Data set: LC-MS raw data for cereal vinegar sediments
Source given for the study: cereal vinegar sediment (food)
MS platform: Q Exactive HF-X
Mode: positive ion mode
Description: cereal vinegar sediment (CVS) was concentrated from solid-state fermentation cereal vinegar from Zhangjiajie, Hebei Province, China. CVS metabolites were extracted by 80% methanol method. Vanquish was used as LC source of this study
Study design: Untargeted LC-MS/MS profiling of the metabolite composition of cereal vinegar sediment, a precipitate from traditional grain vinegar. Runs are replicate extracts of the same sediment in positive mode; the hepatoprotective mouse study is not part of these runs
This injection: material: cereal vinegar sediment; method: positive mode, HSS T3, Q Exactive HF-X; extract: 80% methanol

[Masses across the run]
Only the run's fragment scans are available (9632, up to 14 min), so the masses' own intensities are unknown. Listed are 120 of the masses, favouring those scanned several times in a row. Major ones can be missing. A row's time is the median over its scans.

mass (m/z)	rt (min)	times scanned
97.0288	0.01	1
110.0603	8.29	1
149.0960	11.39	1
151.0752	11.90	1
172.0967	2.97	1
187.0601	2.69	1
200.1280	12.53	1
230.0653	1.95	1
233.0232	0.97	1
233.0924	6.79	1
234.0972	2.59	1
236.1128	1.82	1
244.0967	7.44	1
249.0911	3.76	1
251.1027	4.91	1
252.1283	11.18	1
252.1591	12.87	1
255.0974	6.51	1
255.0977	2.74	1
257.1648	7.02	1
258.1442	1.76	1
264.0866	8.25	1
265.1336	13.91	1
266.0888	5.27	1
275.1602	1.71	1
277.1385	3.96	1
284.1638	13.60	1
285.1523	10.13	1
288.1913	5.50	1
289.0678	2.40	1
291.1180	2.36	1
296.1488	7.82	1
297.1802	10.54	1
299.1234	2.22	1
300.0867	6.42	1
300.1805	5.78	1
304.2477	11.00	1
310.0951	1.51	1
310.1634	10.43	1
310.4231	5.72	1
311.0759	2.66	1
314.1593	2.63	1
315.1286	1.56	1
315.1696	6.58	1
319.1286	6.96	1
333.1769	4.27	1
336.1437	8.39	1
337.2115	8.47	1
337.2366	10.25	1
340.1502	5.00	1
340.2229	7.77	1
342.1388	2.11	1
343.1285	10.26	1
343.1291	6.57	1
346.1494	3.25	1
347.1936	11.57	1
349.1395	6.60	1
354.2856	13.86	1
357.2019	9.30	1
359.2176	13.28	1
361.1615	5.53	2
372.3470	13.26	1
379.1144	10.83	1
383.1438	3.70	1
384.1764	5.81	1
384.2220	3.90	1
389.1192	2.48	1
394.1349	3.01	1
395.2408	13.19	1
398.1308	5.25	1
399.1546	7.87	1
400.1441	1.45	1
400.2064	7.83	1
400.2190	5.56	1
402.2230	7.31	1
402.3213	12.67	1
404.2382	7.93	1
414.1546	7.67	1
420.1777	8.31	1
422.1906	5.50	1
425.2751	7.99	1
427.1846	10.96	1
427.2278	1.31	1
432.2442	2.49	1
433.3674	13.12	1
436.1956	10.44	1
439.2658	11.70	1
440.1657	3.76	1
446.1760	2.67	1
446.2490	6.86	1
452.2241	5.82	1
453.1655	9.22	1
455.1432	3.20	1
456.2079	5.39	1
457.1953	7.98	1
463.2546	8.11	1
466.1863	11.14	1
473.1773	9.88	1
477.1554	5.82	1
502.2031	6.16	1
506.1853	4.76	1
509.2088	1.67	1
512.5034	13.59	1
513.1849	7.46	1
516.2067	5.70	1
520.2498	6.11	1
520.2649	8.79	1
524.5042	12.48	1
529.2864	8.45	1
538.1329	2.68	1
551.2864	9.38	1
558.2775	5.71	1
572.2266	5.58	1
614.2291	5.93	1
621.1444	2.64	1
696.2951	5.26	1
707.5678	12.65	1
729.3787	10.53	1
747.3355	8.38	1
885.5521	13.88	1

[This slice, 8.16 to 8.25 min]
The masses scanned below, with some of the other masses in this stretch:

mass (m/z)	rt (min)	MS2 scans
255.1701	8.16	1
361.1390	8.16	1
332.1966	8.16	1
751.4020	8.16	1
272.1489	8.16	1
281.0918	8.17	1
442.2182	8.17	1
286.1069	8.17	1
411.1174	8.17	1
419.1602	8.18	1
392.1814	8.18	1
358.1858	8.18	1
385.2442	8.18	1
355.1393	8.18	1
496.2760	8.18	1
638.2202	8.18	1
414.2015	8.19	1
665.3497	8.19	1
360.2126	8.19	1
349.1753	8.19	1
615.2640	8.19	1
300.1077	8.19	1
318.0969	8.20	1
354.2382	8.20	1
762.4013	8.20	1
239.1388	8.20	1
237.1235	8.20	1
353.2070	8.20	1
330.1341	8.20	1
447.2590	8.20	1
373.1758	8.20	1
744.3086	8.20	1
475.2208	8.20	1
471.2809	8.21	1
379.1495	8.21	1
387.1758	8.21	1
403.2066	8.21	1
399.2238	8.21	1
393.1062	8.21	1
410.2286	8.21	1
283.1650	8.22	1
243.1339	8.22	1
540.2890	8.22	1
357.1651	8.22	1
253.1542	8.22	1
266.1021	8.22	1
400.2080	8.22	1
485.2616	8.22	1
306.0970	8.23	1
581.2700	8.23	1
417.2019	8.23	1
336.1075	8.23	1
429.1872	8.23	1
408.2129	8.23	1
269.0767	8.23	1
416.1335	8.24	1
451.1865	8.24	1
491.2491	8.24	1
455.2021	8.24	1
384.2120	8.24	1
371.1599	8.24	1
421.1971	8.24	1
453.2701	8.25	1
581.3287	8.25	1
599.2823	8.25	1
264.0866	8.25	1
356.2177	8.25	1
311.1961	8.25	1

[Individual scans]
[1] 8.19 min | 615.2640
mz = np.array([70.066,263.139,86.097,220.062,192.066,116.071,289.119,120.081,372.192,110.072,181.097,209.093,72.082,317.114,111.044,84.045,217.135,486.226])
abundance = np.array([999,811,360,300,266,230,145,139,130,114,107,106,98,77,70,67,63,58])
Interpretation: Low-mass fragments fit 120.081 C8H10N+, 116.071 C5H10NO2+, 111.044 C6H7O2+, 110.072 C5H8N3+, 86.097 C5H12N+, 84.045 C4H6NO+, 72.082 C4H10N+, 70.066 C4H8N+. No formula scored well. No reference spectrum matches.

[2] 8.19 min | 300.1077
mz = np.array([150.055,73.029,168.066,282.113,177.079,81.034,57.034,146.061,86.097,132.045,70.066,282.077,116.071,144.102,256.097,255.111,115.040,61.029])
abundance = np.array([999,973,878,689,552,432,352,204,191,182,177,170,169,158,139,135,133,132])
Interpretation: Ion C13H18NO7+, likely [M+H]+ of C13H17NO7; structure open.
Annotated peaks: 255.111 C12H17NO5+•; 177.079 C10H11NO2+•; 168.066 C8H10NO3+; 150.055 C8H8NO2+; 146.061 C9H8NO+; 144.102 C7H14NO2+; 132.045 C8H6NO+; 116.071 C5H10NO2+; 115.040 C5H7O3+; 86.097 C5H12N+; 81.034 C5H5O+; 73.029 C3H5O2+; 70.066 C4H8N+; 61.029 C2H5O2+; 57.034 C3H5O+

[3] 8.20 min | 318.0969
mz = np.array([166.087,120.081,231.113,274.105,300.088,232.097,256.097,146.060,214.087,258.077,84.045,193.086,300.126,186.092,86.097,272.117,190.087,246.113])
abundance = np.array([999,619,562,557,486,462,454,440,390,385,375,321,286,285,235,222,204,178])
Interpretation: Ion C16H16NO6+, likely [M+H]+ of C16H15NO6; structure open.
Annotated peaks: 300.088 C16H14NO5+ loss of H2O; 258.077 C14H12NO4+ loss of C2H4O2; 246.113 C14H16NO3+ loss of C2O3; 232.097 C13H14NO3+ loss of C3H2O3; 214.087 C13H12NO2+; 193.086 C11H13O3+; 190.087 C11H12NO2+; 186.092 C12H12NO+; 166.087 C9H12NO2+; 146.060 C9H8NO+; 120.081 C8H10N+; 84.045 C4H6NO+

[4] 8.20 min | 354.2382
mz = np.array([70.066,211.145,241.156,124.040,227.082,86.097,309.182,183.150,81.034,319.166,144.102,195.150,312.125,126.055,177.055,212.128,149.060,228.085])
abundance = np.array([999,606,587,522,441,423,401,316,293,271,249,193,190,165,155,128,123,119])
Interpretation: Ion C18H32N3O4+, likely [M+H]+ of C18H31N3O4; structure open.
Annotated peaks: 309.182 C16H25N2O4+ loss of C2H7N; 241.156 C12H21N2O3+; 211.145 C11H19N2O2+; 195.150 C11H19N2O+; 183.150 C10H19N2O+; 177.055 C10H9O3+; 149.060 C9H9O2+; 144.102 C7H14NO2+; 126.055 C6H8NO2+; 124.040 C6H6NO2+; 86.097 C5H12N+; 81.034 C5H5O+; 70.066 C4H8N+

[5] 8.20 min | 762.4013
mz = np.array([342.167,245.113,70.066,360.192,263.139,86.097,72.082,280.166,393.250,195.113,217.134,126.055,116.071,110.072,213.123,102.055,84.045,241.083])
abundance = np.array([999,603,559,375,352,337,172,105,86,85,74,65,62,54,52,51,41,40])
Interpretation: Low-mass fragments fit 126.055 C6H8NO2+, 116.071 C5H10NO2+, 110.072 C5H8N3+, 102.055 C4H8NO2+, 86.097 C5H12N+, 72.082 C4H10N+, 70.066 C4H8N+. No formula scored well. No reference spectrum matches.

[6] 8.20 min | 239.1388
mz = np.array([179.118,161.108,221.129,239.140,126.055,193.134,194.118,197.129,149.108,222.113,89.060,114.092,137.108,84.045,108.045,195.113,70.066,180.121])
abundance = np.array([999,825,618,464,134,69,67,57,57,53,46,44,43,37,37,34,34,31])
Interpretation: Composition C12H19N2O3+; not identified further.
Annotated peaks: 239.140 C12H19N2O3+ (precursor); 222.113 C12H16NO3+ loss of NH3; 221.129 C12H17N2O2+ loss of H2O; 197.129 C10H17N2O2+ loss of C2H2O; 194.118 C11H16NO2+ loss of CH3NO; 193.134 C11H17N2O+ loss of CH2O2; 179.118 C10H15N2O+ loss of C2H4O2; 161.108 C10H13N2+ loss of C2H6O3; 149.108 C9H13N2+ loss of C3H6O3; 137.108 C8H13N2+; 126.055 C6H8NO2+; 114.092 C6H12NO+

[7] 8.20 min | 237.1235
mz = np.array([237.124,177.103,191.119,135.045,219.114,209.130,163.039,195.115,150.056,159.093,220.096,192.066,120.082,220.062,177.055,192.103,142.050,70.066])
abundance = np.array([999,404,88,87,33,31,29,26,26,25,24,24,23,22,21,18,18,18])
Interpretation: Composition C12H17N2O3+; not identified further.
Annotated peaks: 237.124 C12H17N2O3+ (precursor); 219.114 C12H15N2O2+ loss of H2O; 209.130 C11H17N2O2+ loss of CO; 195.115 C10H15N2O2+ loss of C2H2O; 192.103 C11H14NO2+ loss of CH3NO; 192.066 C10H10NO3+ loss of C2H7N; 191.119 C11H15N2O+ loss of CH2O2; 177.103 C10H13N2O+ loss of C2H4O2; 177.055 C10H9O3+ loss of C2H8N2; 163.039 C9H7O3+ loss of C3H10N2; 159.093 C10H11N2+ loss of C2H6O3; 150.056 C8H8NO2+ loss of C4H9NO; 142.050 C6H8NO3+ loss of C6H9N; 135.045 C8H7O2+; 120.082 C8H10N+; 70.066 C4H8N+

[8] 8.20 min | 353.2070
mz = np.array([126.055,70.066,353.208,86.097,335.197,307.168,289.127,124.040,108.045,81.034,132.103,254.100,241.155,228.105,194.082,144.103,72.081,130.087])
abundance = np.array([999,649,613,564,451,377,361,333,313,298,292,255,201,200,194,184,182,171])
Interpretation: Ion C18H29N2O5+, likely [M+H]+ of C18H28N2O5; structure open.
Annotated peaks: 353.208 C18H29N2O5+ (precursor); 307.168 C16H23N2O4+ loss of C2H6O; 241.155 C12H21N2O3+; 194.082 C10H12NO3+; 144.103 C7H14NO2+; 132.103 C6H14NO2+; 130.087 C6H12NO2+; 126.055 C6H8NO2+; 124.040 C6H6NO2+; 108.045 C6H6NO+; 86.097 C5H12N+; 81.034 C5H5O+; 72.081 C4H10N+; 70.066 C4H8N+

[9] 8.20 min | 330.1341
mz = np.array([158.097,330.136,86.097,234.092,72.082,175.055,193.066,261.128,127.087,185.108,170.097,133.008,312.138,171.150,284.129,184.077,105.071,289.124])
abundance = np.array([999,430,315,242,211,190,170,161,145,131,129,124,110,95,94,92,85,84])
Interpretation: Best ion formula, uncertain: C18H20NO5+. A better scan would help confirm this.
Annotated peaks: 330.136 C18H20NO5+ (precursor); 284.129 C17H18NO3+ loss of CH2O2; 234.092 C16H12NO+; 193.066 C14H9O+; 184.077 C12H10NO+; 170.097 C12H12N+; 158.097 C11H12N+; 105.071 C8H9+; 86.097 C5H12N+; 72.082 C4H10N+

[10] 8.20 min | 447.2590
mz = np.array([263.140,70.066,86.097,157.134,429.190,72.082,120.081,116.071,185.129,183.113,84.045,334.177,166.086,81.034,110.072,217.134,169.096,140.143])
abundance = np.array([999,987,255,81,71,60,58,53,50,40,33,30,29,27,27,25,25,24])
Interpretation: Ion C23H35N4O5+, likely [M+H]+ of C23H34N4O5; structure open. Class: Polypeptides.
Annotated peaks: 263.140 C14H19N2O3+; 185.129 C9H17N2O2+; 157.134 C8H17N2O+; 120.081 C8H10N+; 116.071 C5H10NO2+; 86.097 C5H12N+; 72.082 C4H10N+; 70.066 C4H8N+

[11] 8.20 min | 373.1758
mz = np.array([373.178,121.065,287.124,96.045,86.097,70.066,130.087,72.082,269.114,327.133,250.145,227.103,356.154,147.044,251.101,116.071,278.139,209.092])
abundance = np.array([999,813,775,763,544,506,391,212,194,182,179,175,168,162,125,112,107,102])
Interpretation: Best ion formula, uncertain: C20H25N2O5+.
Annotated peaks: 373.178 C20H25N2O5+ (precursor); 278.139 C15H20NO4+ loss of C5H5NO; 269.114 C12H17N2O5+; 250.145 C14H20NO3+; 227.103 C10H15N2O4+; 209.092 C10H13N2O3+; 147.044 C9H7O2+; 130.087 C6H12NO2+; 121.065 C8H9O+; 116.071 C5H10NO2+; 96.045 C5H6NO+; 86.097 C5H12N+; 72.082 C4H10N+; 70.066 C4H8N+

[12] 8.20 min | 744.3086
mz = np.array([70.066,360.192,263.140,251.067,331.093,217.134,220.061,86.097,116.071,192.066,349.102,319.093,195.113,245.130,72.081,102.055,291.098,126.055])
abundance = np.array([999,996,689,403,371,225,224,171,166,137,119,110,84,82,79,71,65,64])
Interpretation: Low-mass fragments fit 126.055 C6H8NO2+, 116.071 C5H10NO2+, 102.055 C4H8NO2+, 86.097 C5H12N+, 72.081 C4H10N+, 70.066 C4H8N+. No formula scored well. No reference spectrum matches.

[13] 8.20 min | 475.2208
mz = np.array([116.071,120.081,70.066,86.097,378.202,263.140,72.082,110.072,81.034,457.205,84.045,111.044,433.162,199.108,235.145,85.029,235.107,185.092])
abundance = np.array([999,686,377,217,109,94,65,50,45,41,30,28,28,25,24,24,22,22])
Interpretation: Low-mass fragments fit 120.081 C8H10N+, 116.071 C5H10NO2+, 110.072 C5H8N3+, 86.097 C5H12N+, 72.082 C4H10N+, 70.066 C4H8N+. Candidate ion formulas, none certain: C21H36N2O8P+ 0.12. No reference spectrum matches.

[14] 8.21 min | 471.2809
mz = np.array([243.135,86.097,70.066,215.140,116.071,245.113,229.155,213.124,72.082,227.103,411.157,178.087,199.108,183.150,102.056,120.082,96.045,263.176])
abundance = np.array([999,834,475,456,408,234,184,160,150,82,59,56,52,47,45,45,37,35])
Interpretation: Ion C22H39N4O7+, likely [M+H]+ of C22H38N4O7; structure open.
Annotated peaks: 243.135 C11H19N2O4+; 229.155 C11H21N2O3+; 227.103 C10H15N2O4+; 215.140 C10H19N2O3+; 213.124 C10H17N2O3+; 199.108 C9H15N2O3+; 183.150 C10H19N2O+; 178.087 C10H12NO2+; 120.082 C8H10N+; 116.071 C5H10NO2+; 102.056 C4H8NO2+; 86.097 C5H12N+; 72.082 C4H10N+; 70.066 C4H8N+

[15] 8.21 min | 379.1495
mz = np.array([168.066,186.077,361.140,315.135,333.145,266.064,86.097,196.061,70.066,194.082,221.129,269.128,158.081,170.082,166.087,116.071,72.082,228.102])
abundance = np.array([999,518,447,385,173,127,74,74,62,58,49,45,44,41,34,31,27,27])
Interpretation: Ion C18H23N2O7+, likely [M+H]+ of C18H22N2O7; structure open. Class: Carboxylic acids and derivatives.
Annotated peaks: 333.145 C17H21N2O5+ loss of CH2O2; 315.135 C17H19N2O4+ loss of CH2O2 + H2O; 221.129 C12H17N2O2+; 196.061 C9H10NO4+; 194.082 C10H12NO3+; 186.077 C8H12NO4+; 170.082 C8H12NO3+; 168.066 C8H10NO3+; 158.081 C7H12NO3+; 86.097 C5H12N+; 70.066 C4H8N+

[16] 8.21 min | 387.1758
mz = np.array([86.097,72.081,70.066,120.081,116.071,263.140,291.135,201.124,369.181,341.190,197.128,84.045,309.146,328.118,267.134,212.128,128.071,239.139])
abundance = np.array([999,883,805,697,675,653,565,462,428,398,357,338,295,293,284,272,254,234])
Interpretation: Best ion formula, uncertain: C17H27N2O8+. This ion alone may not settle the call.
Annotated peaks: 328.118 C15H20O8+•; 309.146 C15H21N2O5+ loss of C2H6O3; 291.135 C15H19N2O4+; 267.134 C13H19N2O4+; 263.140 C14H19N2O3+; 239.139 C12H19N2O3+; 212.128 C11H18NO3+; 201.124 C9H17N2O3+; 197.128 C10H17N2O2+; 128.071 C6H10NO2+; 120.081 C8H10N+; 116.071 C5H10NO2+; 86.097 C5H12N+; 84.045 C4H6NO+; 72.081 C4H10N+; 70.066 C4H8N+

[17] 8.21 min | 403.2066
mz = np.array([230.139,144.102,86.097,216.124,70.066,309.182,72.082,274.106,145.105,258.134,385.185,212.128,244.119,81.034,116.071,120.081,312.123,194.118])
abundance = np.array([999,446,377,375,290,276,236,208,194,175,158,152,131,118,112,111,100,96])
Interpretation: Low-mass fragments fit 144.102 C7H14NO2+, 120.081 C8H10N+, 116.071 C5H10NO2+, 86.097 C5H12N+, 81.034 C5H5O+, 70.066 C4H8N+. Candidate ion formulas, none certain: C18H31N2O8+ 0.14. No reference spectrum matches.

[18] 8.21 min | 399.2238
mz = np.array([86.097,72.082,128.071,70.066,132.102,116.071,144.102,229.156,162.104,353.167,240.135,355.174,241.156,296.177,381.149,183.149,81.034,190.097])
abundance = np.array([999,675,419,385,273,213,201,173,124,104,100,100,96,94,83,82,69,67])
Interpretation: Ion C18H31N4O6+, likely [M+H]+ of C18H30N4O6; structure open.
Annotated peaks: 241.156 C12H21N2O3+; 240.135 C11H18N3O3+; 229.156 C11H21N2O3+; 190.097 C10H12N3O+; 183.149 C10H19N2O+; 162.104 C9H12N3+; 144.102 C7H14NO2+; 132.102 C6H14NO2+; 128.071 C6H10NO2+; 116.071 C5H10NO2+; 86.097 C5H12N+; 81.034 C5H5O+; 72.082 C4H10N+; 70.066 C4H8N+

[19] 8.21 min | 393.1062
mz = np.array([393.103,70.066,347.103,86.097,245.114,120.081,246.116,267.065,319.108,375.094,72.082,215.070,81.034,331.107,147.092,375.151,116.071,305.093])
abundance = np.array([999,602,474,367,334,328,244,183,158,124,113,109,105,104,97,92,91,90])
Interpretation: Mass differences fit CH2O2 to 347.103, C2H2O3 to 319.108. Low-mass fragments fit 147.092 C9H11N2+, 120.081 C8H10N+, 116.071 C5H10NO2+, 86.097 C5H12N+, 81.034 C5H5O+, 72.082 C4H10N+, 70.066 C4H8N+. Candidate ion formulas, none certain: C13H21N4O8S+ 0.09. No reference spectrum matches.

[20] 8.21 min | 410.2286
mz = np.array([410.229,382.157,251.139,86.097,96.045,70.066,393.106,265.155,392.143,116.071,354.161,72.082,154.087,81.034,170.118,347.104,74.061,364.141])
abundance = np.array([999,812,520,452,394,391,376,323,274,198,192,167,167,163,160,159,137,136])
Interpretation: Ion C20H32N3O6+, likely [M+H]+ of C20H31N3O6; structure open. A better scan would help confirm this.
Annotated peaks: 410.229 C20H32N3O6+ (precursor); 251.139 C13H19N2O3+; 170.118 C9H16NO2+; 154.087 C8H12NO2+; 116.071 C5H10NO2+; 96.045 C5H6NO+; 86.097 C5H12N+; 81.034 C5H5O+; 74.061 C3H8NO+; 72.082 C4H10N+; 70.066 C4H8N+

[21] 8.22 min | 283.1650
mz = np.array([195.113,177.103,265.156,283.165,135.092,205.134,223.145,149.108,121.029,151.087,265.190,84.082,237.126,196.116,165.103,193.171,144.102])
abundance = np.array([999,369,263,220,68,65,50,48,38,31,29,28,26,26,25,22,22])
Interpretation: Ion C14H23N2O4+, likely [M+H]+ of C14H22N2O4; structure open.
Annotated peaks: 283.165 C14H23N2O4+ (precursor); 265.156 C14H21N2O3+ loss of H2O; 223.145 C12H19N2O2+ loss of C2H4O2; 205.134 C12H17N2O+ loss of C2H6O3; 195.113 C10H15N2O2+ loss of C4H8O2; 177.103 C10H13N2O+; 149.108 C9H13N2+; 135.092 C8H11N2+

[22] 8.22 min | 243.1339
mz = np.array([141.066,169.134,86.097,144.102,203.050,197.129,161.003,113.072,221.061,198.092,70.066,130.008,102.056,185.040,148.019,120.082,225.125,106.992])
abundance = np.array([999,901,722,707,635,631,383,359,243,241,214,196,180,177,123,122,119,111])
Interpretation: Composition C11H19N2O4+; not identified further.
Annotated peaks: 225.125 C11H17N2O3+ loss of H2O; 197.129 C10H17N2O2+ loss of CH2O2; 169.134 C9H17N2O+ loss of C2H2O3; 144.102 C7H14NO2+ loss of C4H5NO2; 141.066 C6H9N2O2+; 120.082 C8H10N+; 113.072 C5H9N2O+; 102.056 C4H8NO2+; 86.097 C5H12N+; 70.066 C4H8N+

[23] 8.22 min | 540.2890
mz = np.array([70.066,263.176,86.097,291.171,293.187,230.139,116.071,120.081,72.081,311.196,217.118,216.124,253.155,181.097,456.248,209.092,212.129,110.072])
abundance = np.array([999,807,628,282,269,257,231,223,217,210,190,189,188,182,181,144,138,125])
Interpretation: Low-mass fragments fit 120.081 C8H10N+, 116.071 C5H10NO2+, 110.072 C5H8N3+, 86.097 C5H12N+, 72.081 C4H10N+, 70.066 C4H8N+. No formula scored well. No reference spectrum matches.

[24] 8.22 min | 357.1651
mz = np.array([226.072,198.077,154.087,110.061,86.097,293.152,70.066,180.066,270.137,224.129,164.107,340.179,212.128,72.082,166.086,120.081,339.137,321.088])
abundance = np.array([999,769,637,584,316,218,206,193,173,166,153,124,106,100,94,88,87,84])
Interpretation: Best ion formula, uncertain: C16H25N2O7+.
Annotated peaks: 293.152 C15H21N2O4+ loss of CH2O2 + H2O; 226.072 C10H12NO5+; 224.129 C12H18NO3+; 212.128 C11H18NO3+; 198.077 C9H12NO4+; 180.066 C9H10NO3+; 166.086 C9H12NO2+; 164.107 C10H14NO+; 154.087 C8H12NO2+; 120.081 C8H10N+; 110.061 C6H8NO+; 86.097 C5H12N+; 72.082 C4H10N+; 70.066 C4H8N+

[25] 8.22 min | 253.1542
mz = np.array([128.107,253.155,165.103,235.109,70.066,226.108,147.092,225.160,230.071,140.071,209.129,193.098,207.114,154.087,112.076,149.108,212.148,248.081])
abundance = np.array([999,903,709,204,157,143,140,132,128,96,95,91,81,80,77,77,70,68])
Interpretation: Best ion formula, uncertain: C13H21N2O3+.
Annotated peaks: 253.155 C13H21N2O3+ (precursor); 225.160 C12H21N2O2+ loss of CO; 209.129 C11H17N2O2+ loss of C2H4O; 207.114 C11H15N2O2+ loss of C2H6O; 193.098 C10H13N2O2+ loss of C3H8O; 165.103 C9H13N2O+ loss of C4H8O2; 154.087 C8H12NO2+ loss of C5H9NO; 149.108 C9H13N2+; 147.092 C9H11N2+; 140.071 C7H10NO2+; 128.107 C7H14NO+; 112.076 C6H10NO+; 70.066 C4H8N+

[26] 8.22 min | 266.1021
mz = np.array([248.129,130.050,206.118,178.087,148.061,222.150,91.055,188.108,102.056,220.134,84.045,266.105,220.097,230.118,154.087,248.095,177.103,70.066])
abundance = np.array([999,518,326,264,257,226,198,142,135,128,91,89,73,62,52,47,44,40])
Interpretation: Composition C13H16NO5+; not identified further. Class: Carboxylic acids and derivatives.
Annotated peaks: 266.105 C13H16NO5+ (precursor); 220.097 C12H14NO3+ loss of CH2O2; 188.108 C12H14NO+ loss of CH2O4; 178.087 C10H12NO2+ loss of C3H4O3; 154.087 C8H12NO2+; 148.061 C5H10NO4+; 130.050 C5H8NO3+; 102.056 C4H8NO2+; 91.055 C7H7+; 84.045 C4H6NO+; 70.066 C4H8N+

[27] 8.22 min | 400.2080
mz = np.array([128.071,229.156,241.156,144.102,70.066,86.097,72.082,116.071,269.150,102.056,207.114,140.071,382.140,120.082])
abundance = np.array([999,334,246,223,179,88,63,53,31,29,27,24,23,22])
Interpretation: Low-mass fragments fit 144.102 C7H14NO2+, 128.071 C6H10NO2+, 116.071 C5H10NO2+, 86.097 C5H12N+, 72.082 C4H10N+, 70.066 C4H8N+. Candidate ion formulas, none certain: C18H30N3O7+ 0.41. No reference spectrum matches.

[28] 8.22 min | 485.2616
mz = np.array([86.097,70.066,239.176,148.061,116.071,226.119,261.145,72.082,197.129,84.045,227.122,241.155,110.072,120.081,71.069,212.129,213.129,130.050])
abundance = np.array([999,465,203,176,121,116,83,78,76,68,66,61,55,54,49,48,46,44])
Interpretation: Low-mass fragments fit 148.061 C5H10NO4+, 120.081 C8H10N+, 116.071 C5H10NO2+, 110.072 C5H8N3+, 86.097 C5H12N+, 84.045 C4H6NO+, 70.066 C4H8N+. No formula scored well. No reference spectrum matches.

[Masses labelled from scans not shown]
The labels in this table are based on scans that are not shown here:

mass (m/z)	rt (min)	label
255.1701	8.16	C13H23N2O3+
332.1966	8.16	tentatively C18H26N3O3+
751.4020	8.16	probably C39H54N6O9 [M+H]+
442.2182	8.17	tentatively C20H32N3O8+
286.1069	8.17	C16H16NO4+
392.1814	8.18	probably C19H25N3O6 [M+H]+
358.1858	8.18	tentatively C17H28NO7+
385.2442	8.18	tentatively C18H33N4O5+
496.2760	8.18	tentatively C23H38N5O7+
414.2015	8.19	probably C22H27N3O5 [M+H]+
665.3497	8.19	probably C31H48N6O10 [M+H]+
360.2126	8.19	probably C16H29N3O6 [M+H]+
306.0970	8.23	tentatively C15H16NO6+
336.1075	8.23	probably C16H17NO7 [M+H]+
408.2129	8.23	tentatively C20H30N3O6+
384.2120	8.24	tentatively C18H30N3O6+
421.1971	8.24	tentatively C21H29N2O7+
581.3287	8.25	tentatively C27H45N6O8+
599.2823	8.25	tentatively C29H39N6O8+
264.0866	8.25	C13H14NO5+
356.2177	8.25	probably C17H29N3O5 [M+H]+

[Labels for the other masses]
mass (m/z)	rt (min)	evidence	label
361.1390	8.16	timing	probably [M+H-H2O]+ of the molecule that gives 379.1495 (C18H22N2O7)
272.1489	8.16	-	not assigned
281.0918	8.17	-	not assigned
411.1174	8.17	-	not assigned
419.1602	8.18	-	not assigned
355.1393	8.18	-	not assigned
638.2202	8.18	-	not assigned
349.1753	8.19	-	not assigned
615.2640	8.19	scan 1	not assigned
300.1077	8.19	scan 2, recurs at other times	probably C13H17NO7 [M+H]+ (perhaps background, or a peak's tail)
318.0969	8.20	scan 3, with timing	probably [M+H-H2O]+ of the molecule that gives 336.1075 (C16H17NO7)
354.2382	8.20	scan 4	probably C18H31N3O4 [M+H]+
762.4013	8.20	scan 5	not assigned
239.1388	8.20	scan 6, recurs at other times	C12H19N2O3+ (perhaps background, or a peak's tail)
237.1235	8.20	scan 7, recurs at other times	C12H17N2O3+ (perhaps background, or a peak's tail)
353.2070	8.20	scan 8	probably C18H28N2O5 [M+H]+
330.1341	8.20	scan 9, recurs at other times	tentatively C18H20NO5+ (perhaps background, or a peak's tail)
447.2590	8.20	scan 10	probably C23H34N4O5 [M+H]+
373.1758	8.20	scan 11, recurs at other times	tentatively C20H25N2O5+ (perhaps background, or a peak's tail)
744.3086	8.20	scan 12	not assigned
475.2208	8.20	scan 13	not assigned
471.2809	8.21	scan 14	probably C22H38N4O7 [M+H]+
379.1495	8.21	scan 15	probably C18H22N2O7 [M+H]+
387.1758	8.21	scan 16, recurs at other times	tentatively C17H27N2O8+ (perhaps background, or a peak's tail)
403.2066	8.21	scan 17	not assigned
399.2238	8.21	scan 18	probably C18H30N4O6 [M+H]+
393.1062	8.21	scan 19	not assigned
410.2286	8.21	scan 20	probably C20H31N3O6 [M+H]+
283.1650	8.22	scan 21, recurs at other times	probably C14H22N2O4 [M+H]+ (perhaps background, or a peak's tail)
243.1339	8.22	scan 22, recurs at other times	C11H19N2O4+ (perhaps background, or a peak's tail)
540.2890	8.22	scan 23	not assigned
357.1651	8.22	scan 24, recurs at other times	tentatively C16H25N2O7+ (perhaps background, or a peak's tail)
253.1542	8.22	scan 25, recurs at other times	tentatively C13H21N2O3+ (perhaps background, or a peak's tail)
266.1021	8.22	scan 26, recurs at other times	C13H16NO5+ (perhaps background, or a peak's tail)
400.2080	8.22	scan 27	not assigned
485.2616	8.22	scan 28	not assigned
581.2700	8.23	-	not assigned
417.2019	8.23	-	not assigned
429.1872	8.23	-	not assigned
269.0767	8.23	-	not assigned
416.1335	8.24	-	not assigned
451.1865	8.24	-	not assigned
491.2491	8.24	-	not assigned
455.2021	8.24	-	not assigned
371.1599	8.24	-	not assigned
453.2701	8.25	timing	probably [M+H-H2O]+ of the molecule that gives 471.2809 (C22H38N4O7)
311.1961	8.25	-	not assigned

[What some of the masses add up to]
- At 8.21 min, 2 masses probably come from one molecule, C22H38N4O7: 471.2809 [M+H]+ and 453.2701 [M+H-H2O]+.
- At 8.21 min, 2 masses probably come from one molecule, C18H22N2O7: 379.1495 [M+H]+ and 361.1390 [M+H-H2O]+.
- At 8.23 min, 2 masses probably come from one molecule, C16H17NO7: 336.1075 [M+H]+ and 318.0969 [M+H-H2O]+.